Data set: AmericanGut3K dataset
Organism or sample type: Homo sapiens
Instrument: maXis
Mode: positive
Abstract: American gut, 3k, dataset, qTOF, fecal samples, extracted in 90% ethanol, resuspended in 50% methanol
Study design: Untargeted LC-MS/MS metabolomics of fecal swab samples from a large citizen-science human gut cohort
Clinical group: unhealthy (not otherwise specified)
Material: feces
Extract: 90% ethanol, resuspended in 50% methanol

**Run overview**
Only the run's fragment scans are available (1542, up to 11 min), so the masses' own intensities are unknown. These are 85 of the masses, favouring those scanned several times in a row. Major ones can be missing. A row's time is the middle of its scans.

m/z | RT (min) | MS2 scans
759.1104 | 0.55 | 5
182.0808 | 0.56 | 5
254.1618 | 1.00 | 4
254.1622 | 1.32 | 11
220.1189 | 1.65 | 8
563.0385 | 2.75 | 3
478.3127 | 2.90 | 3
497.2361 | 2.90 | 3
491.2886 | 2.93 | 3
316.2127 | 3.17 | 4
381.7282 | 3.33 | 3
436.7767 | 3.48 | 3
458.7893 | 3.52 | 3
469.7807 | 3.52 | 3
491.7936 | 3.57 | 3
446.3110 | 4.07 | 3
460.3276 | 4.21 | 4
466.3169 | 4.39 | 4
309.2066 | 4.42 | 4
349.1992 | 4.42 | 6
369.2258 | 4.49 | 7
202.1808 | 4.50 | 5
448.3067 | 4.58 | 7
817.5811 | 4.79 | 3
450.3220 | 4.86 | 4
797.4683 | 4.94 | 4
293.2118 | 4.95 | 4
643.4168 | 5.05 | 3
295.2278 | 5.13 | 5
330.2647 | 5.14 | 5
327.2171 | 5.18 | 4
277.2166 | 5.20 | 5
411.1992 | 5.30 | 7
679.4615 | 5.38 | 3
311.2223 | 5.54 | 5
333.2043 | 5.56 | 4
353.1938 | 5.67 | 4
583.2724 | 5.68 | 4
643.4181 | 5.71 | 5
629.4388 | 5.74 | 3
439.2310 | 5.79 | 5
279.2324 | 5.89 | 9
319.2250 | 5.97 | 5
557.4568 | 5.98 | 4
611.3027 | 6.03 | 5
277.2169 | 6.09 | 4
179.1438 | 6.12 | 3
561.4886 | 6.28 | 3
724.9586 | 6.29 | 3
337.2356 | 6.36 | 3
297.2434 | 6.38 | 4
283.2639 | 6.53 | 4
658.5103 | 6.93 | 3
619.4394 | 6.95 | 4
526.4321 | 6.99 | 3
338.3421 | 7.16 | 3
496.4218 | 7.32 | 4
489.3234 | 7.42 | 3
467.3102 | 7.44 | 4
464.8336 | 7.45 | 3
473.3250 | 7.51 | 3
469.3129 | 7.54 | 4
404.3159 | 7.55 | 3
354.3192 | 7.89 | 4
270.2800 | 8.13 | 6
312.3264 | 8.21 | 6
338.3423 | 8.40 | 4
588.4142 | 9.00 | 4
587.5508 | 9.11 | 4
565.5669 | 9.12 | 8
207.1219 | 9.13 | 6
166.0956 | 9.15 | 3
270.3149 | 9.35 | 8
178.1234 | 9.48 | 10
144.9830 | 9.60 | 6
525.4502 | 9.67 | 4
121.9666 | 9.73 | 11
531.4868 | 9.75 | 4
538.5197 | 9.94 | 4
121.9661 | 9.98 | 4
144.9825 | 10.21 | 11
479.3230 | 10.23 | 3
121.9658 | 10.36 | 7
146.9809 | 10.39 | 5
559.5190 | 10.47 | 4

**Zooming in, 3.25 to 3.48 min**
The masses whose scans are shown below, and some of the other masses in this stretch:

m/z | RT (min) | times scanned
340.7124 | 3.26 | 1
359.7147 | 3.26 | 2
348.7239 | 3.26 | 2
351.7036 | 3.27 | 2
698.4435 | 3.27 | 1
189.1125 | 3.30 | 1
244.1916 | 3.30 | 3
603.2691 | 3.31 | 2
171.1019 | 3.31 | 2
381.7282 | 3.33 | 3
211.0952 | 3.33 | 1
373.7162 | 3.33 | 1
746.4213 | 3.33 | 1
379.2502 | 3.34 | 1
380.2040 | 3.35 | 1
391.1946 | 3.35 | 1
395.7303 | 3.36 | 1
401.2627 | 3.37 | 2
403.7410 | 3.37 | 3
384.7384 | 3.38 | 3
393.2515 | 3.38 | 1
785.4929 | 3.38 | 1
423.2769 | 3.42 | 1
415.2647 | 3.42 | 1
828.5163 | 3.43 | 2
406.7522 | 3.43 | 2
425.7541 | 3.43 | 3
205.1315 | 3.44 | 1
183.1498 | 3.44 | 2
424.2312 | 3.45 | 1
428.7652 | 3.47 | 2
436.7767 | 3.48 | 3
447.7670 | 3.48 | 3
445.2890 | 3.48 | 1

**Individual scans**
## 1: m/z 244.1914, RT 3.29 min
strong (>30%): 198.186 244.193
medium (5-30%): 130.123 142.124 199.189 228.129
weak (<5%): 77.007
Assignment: Ion formula probably C13H26NO3+. A better scan would help confirm this.
Fragment ions:
  244.193: C13H26NO3+ precursor
  198.186: C12H24NO+
  130.123: C7H16NO+

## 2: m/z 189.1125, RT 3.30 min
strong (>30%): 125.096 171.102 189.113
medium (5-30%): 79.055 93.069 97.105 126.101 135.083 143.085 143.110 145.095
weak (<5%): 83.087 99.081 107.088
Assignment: C9H16O4, seen as [M+H]+. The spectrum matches Azelaic acid, OC(=O)CCCCCCCC(=O)O (MSI level 2).
Fragment ions:
  189.113: C9H17O4+ precursor
  171.102: C9H15O3+
  125.096: C8H13O+

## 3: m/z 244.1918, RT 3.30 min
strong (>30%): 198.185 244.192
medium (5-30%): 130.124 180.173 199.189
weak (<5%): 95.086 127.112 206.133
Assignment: Ion formula probably C13H26NO3+. A better scan would help confirm this.
Fragment ions:
  244.192: C13H26NO3+ precursor
  198.185: C12H24NO+
  130.124: C7H16NO+
  127.112: C8H15O+
  95.086: C7H11+

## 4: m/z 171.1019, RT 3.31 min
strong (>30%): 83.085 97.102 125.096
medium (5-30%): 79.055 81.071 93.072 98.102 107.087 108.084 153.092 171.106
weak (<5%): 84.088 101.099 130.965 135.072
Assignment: Appears at about the same time as scan 2, and the two masses fit one molecule, C9H16O4, as [M+H]+ there and [M+H-H2O]+ here. That would make the ion C9H15O3+.
Possible structures for C9H14O3 [M+H]+ (probability):
  3-butyl-3-methyloxolane-2,5-dione, CCCCC1(C)CC(=O)OC1=O, p=0.06
  4-butyloxane-2,6-dione, CCCCC1CC(=O)OC(=O)C1, p=0.04
  other, p=0.90
Fragment ions:
  153.092: C9H13O2+
  125.096: C8H13O+
  97.102: C7H13+
  83.085: C6H11+
  79.055: C6H7+

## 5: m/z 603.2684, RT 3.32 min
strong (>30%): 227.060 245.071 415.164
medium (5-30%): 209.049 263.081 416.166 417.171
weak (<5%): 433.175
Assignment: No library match. Candidate ion formulas, none certain: C32H40N2NaO8+ 0.12.

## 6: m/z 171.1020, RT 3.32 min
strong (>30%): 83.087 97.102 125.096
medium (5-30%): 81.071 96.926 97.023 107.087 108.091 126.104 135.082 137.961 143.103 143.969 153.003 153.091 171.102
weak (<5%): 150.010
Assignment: Elutes with scan 2, and the two masses fit one molecule, C9H16O4, as [M+H]+ there and [M+H-H2O]+ here. That would make the ion C9H15O3+.
Possible structures for C9H14O3 [M+H]+ (probability):
  3-butyl-3-methyloxolane-2,5-dione, CCCCC1(C)CC(=O)OC1=O, p=0.05
  3,3,4,4-tetramethyloxane-2,6-dione, CC1(C)CC(=O)OC(=O)C1(C)C, p=0.05
  3-methyl-3-propyloxane-2,6-dione, CCCC1(C)CCC(=O)OC1=O, p=0.03
  other, p=0.87
Fragment ions:
  171.102: C9H15O3+ precursor
  153.091: C9H13O2+
  135.082: C9H11O+
  125.096: C8H13O+
  107.087: C8H11+
  97.102: C7H13+

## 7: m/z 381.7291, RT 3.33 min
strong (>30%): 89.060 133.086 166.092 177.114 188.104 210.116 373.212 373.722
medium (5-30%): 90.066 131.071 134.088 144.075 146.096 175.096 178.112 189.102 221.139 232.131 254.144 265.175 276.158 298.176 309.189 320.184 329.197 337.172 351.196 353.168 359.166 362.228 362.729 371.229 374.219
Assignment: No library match. Formula: undetermined. Small ions: 131.071 C6H11O3+, 89.060 C4H9O2+. Possible markers: 89.060 (polyethylene glycol unit).

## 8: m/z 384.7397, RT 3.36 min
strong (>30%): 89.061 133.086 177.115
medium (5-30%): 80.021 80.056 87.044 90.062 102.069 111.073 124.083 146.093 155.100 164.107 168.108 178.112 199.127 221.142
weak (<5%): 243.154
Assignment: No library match. Formula: undetermined. Small ions: 89.061 C4H9O2+, 87.044 C4H7O2+. Possible markers: 89.061 (polyethylene glycol unit).

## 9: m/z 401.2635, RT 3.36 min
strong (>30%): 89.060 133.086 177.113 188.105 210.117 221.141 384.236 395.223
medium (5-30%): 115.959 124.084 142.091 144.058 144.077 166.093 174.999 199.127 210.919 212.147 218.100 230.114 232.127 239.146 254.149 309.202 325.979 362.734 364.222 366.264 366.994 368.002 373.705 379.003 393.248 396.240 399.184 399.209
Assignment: Ion formula probably C20H37N2O6+. A better scan would help confirm this.

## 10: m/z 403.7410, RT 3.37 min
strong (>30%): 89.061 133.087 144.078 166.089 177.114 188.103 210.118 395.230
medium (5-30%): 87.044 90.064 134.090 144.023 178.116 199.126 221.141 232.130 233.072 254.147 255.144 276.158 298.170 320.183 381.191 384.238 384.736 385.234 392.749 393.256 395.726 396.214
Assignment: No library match. Formula: undetermined. Small ions: 133.087 C6H13O3+, 89.061 C4H9O2+, 87.044 C4H7O2+. Possible markers: 133.087 (polyethylene glycol unit), 89.061 (polyethylene glycol unit).

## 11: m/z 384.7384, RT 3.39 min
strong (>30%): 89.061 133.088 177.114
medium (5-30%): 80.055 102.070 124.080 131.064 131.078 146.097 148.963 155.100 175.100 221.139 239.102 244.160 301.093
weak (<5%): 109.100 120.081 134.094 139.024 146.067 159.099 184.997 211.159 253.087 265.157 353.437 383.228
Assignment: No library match. Formula: undetermined. Small ions: 146.097 C10H12N+, 89.061 C4H9O2+. Possible markers: 89.061 (polyethylene glycol unit).

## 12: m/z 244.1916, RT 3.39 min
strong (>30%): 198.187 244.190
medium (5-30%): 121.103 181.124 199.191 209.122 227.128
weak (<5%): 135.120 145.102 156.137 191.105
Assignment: C13H26NO3+; most likely C13H25NO3 as [M+H]+. No structure assigned. A better scan would help confirm this.
Fragment ions:
  244.190: C13H26NO3+ precursor
  198.187: C12H24NO+
  145.102: C11H13+

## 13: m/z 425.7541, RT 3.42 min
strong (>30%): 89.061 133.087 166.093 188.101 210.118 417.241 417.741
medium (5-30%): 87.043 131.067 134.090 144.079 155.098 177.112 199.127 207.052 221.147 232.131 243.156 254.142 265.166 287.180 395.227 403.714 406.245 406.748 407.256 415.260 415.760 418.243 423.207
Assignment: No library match. Formula: undetermined. Small ions: 133.087 C6H13O3+, 89.061 C4H9O2+. Possible markers: 133.087 (polyethylene glycol unit), 89.061 (polyethylene glycol unit).

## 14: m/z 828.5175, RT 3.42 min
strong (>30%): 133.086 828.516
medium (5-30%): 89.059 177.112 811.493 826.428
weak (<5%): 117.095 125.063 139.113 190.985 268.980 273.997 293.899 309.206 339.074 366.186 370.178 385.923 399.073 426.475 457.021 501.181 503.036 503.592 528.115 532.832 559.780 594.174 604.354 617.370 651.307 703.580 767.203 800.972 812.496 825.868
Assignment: [M+NH4]+ of C36H74O19, probably OCCOCCOCCOCCOCCOCCOCCOCCOCCOCCOCCOCCOCCOCCOCCOCCOCCOCCO.
Possible structures for C36H74O19 [M+NH4]+ (probability):
  OCCOCCOCCOCCOCCOCCOCCOCCOCCOCCOCCOCCOCCOCCOCCOCCOCCOCCO, p=0.73
  other, p=0.27
Fragment ions:
  828.516: C36H78NO19+ precursor
  811.493: C36H75O19+
  366.186: C26H24NO+
  309.206: C18H29O4+
  177.112: C8H17O4+ (*CCOCCOCCOCCO)
  139.113: C9H15O+
  133.086: C6H13O3+ (*CCOCCOCCO)
  89.059: C4H9O2+ (*CCOCCO)

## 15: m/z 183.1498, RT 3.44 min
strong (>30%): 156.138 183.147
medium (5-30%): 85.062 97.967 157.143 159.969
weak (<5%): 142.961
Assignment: C10H19N2O+; most likely C10H18N2O as [M+H]+. No structure assigned. A better scan would help confirm this.
Fragment ions:
  156.138: C9H18NO+

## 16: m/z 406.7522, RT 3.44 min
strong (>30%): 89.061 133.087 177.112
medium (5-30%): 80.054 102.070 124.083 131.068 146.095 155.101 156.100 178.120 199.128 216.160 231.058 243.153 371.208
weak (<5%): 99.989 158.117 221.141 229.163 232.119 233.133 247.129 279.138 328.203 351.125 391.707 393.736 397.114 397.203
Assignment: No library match. Formula: undetermined. Small ions: 133.087 C6H13O3+, 89.061 C4H9O2+. Possible markers: 133.087 (polyethylene glycol unit), 89.061 (polyethylene glycol unit).

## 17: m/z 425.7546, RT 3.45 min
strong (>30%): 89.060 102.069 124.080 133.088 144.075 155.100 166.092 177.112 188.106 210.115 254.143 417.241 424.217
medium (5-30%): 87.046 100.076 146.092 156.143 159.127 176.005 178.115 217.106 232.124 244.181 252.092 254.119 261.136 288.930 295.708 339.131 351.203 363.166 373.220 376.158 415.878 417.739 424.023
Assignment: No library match. Formula: undetermined. Small ions: 146.092 C5H12N3O2+, 100.076 C5H10NO+, 89.060 C4H9O2+. Possible markers: 89.060 (polyethylene glycol unit).

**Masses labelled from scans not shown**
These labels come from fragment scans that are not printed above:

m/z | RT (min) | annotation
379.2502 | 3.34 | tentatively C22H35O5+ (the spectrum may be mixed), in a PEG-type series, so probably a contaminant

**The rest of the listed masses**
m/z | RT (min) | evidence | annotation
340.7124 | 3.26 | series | probably an ethoxylated polymer, in a series 44.026 Da apart in neutral mass
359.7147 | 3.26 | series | probably an ethoxylated polymer, in a series 44.026 Da apart in neutral mass
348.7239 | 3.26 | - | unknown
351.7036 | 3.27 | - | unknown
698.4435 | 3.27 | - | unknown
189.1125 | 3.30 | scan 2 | putatively Azelaic acid, C9H16O4 [M+H]+
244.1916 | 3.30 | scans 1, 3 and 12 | probably C13H25NO3 [M+H]+
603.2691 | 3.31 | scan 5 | unknown
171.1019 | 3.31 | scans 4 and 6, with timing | probably [M+H-H2O]+ of the molecule that gives 189.1125 (putatively Azelaic acid)
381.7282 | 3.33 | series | probably an ethoxylated polymer, in a series 44.026 Da apart in neutral mass
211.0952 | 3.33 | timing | probably [M+Na]+ of the molecule that gives 189.1125 (putatively Azelaic acid)
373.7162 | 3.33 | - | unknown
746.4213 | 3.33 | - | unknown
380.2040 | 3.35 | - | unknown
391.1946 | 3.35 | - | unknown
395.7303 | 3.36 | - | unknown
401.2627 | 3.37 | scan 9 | tentatively C20H37N2O6+
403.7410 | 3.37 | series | probably an ethoxylated polymer, in a series 44.026 Da apart in neutral mass
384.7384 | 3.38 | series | probably an ethoxylated polymer, in a series 44.026 Da apart in neutral mass
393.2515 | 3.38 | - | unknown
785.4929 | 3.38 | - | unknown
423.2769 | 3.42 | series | probably an ethoxylated polymer, in a series 44.026 Da apart in neutral mass
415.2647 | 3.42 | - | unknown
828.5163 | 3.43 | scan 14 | likely OCCOCCOCCOCCOCCOCCOCCOCCOCCOCCOCCOCCOCCOCCOCCOCCOCCOCCO, C36H74O19 [M+NH4]+, usually a lab contaminant
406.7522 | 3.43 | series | probably an ethoxylated polymer, in a series 44.026 Da apart in neutral mass
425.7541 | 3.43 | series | probably an ethoxylated polymer, in a series 44.026 Da apart in neutral mass
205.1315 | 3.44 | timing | probably [M+Na]+ of the molecule that gives 183.1498 (C10H18N2O)
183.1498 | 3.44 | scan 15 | probably C10H18N2O [M+H]+
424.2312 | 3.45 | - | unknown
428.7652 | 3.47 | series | probably an ethoxylated polymer, in a series 44.026 Da apart in neutral mass
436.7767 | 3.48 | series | probably an ethoxylated polymer, in a series 44.026 Da apart in neutral mass
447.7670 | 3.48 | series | probably an ethoxylated polymer, in a series 44.026 Da apart in neutral mass
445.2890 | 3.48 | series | probably an ethoxylated polymer, in a series 44.026 Da apart in neutral mass

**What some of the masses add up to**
- At 3.30 min, 3 masses probably come from one molecule, putatively Azelaic acid (C9H16O4): 189.1125 [M+H]+, 211.0952 [M+Na]+ and 171.1019 [M+H-H2O]+.
- At 3.44 min, 2 masses probably come from one molecule, C10H18N2O: 183.1498 [M+H]+ and 205.1315 [M+Na]+.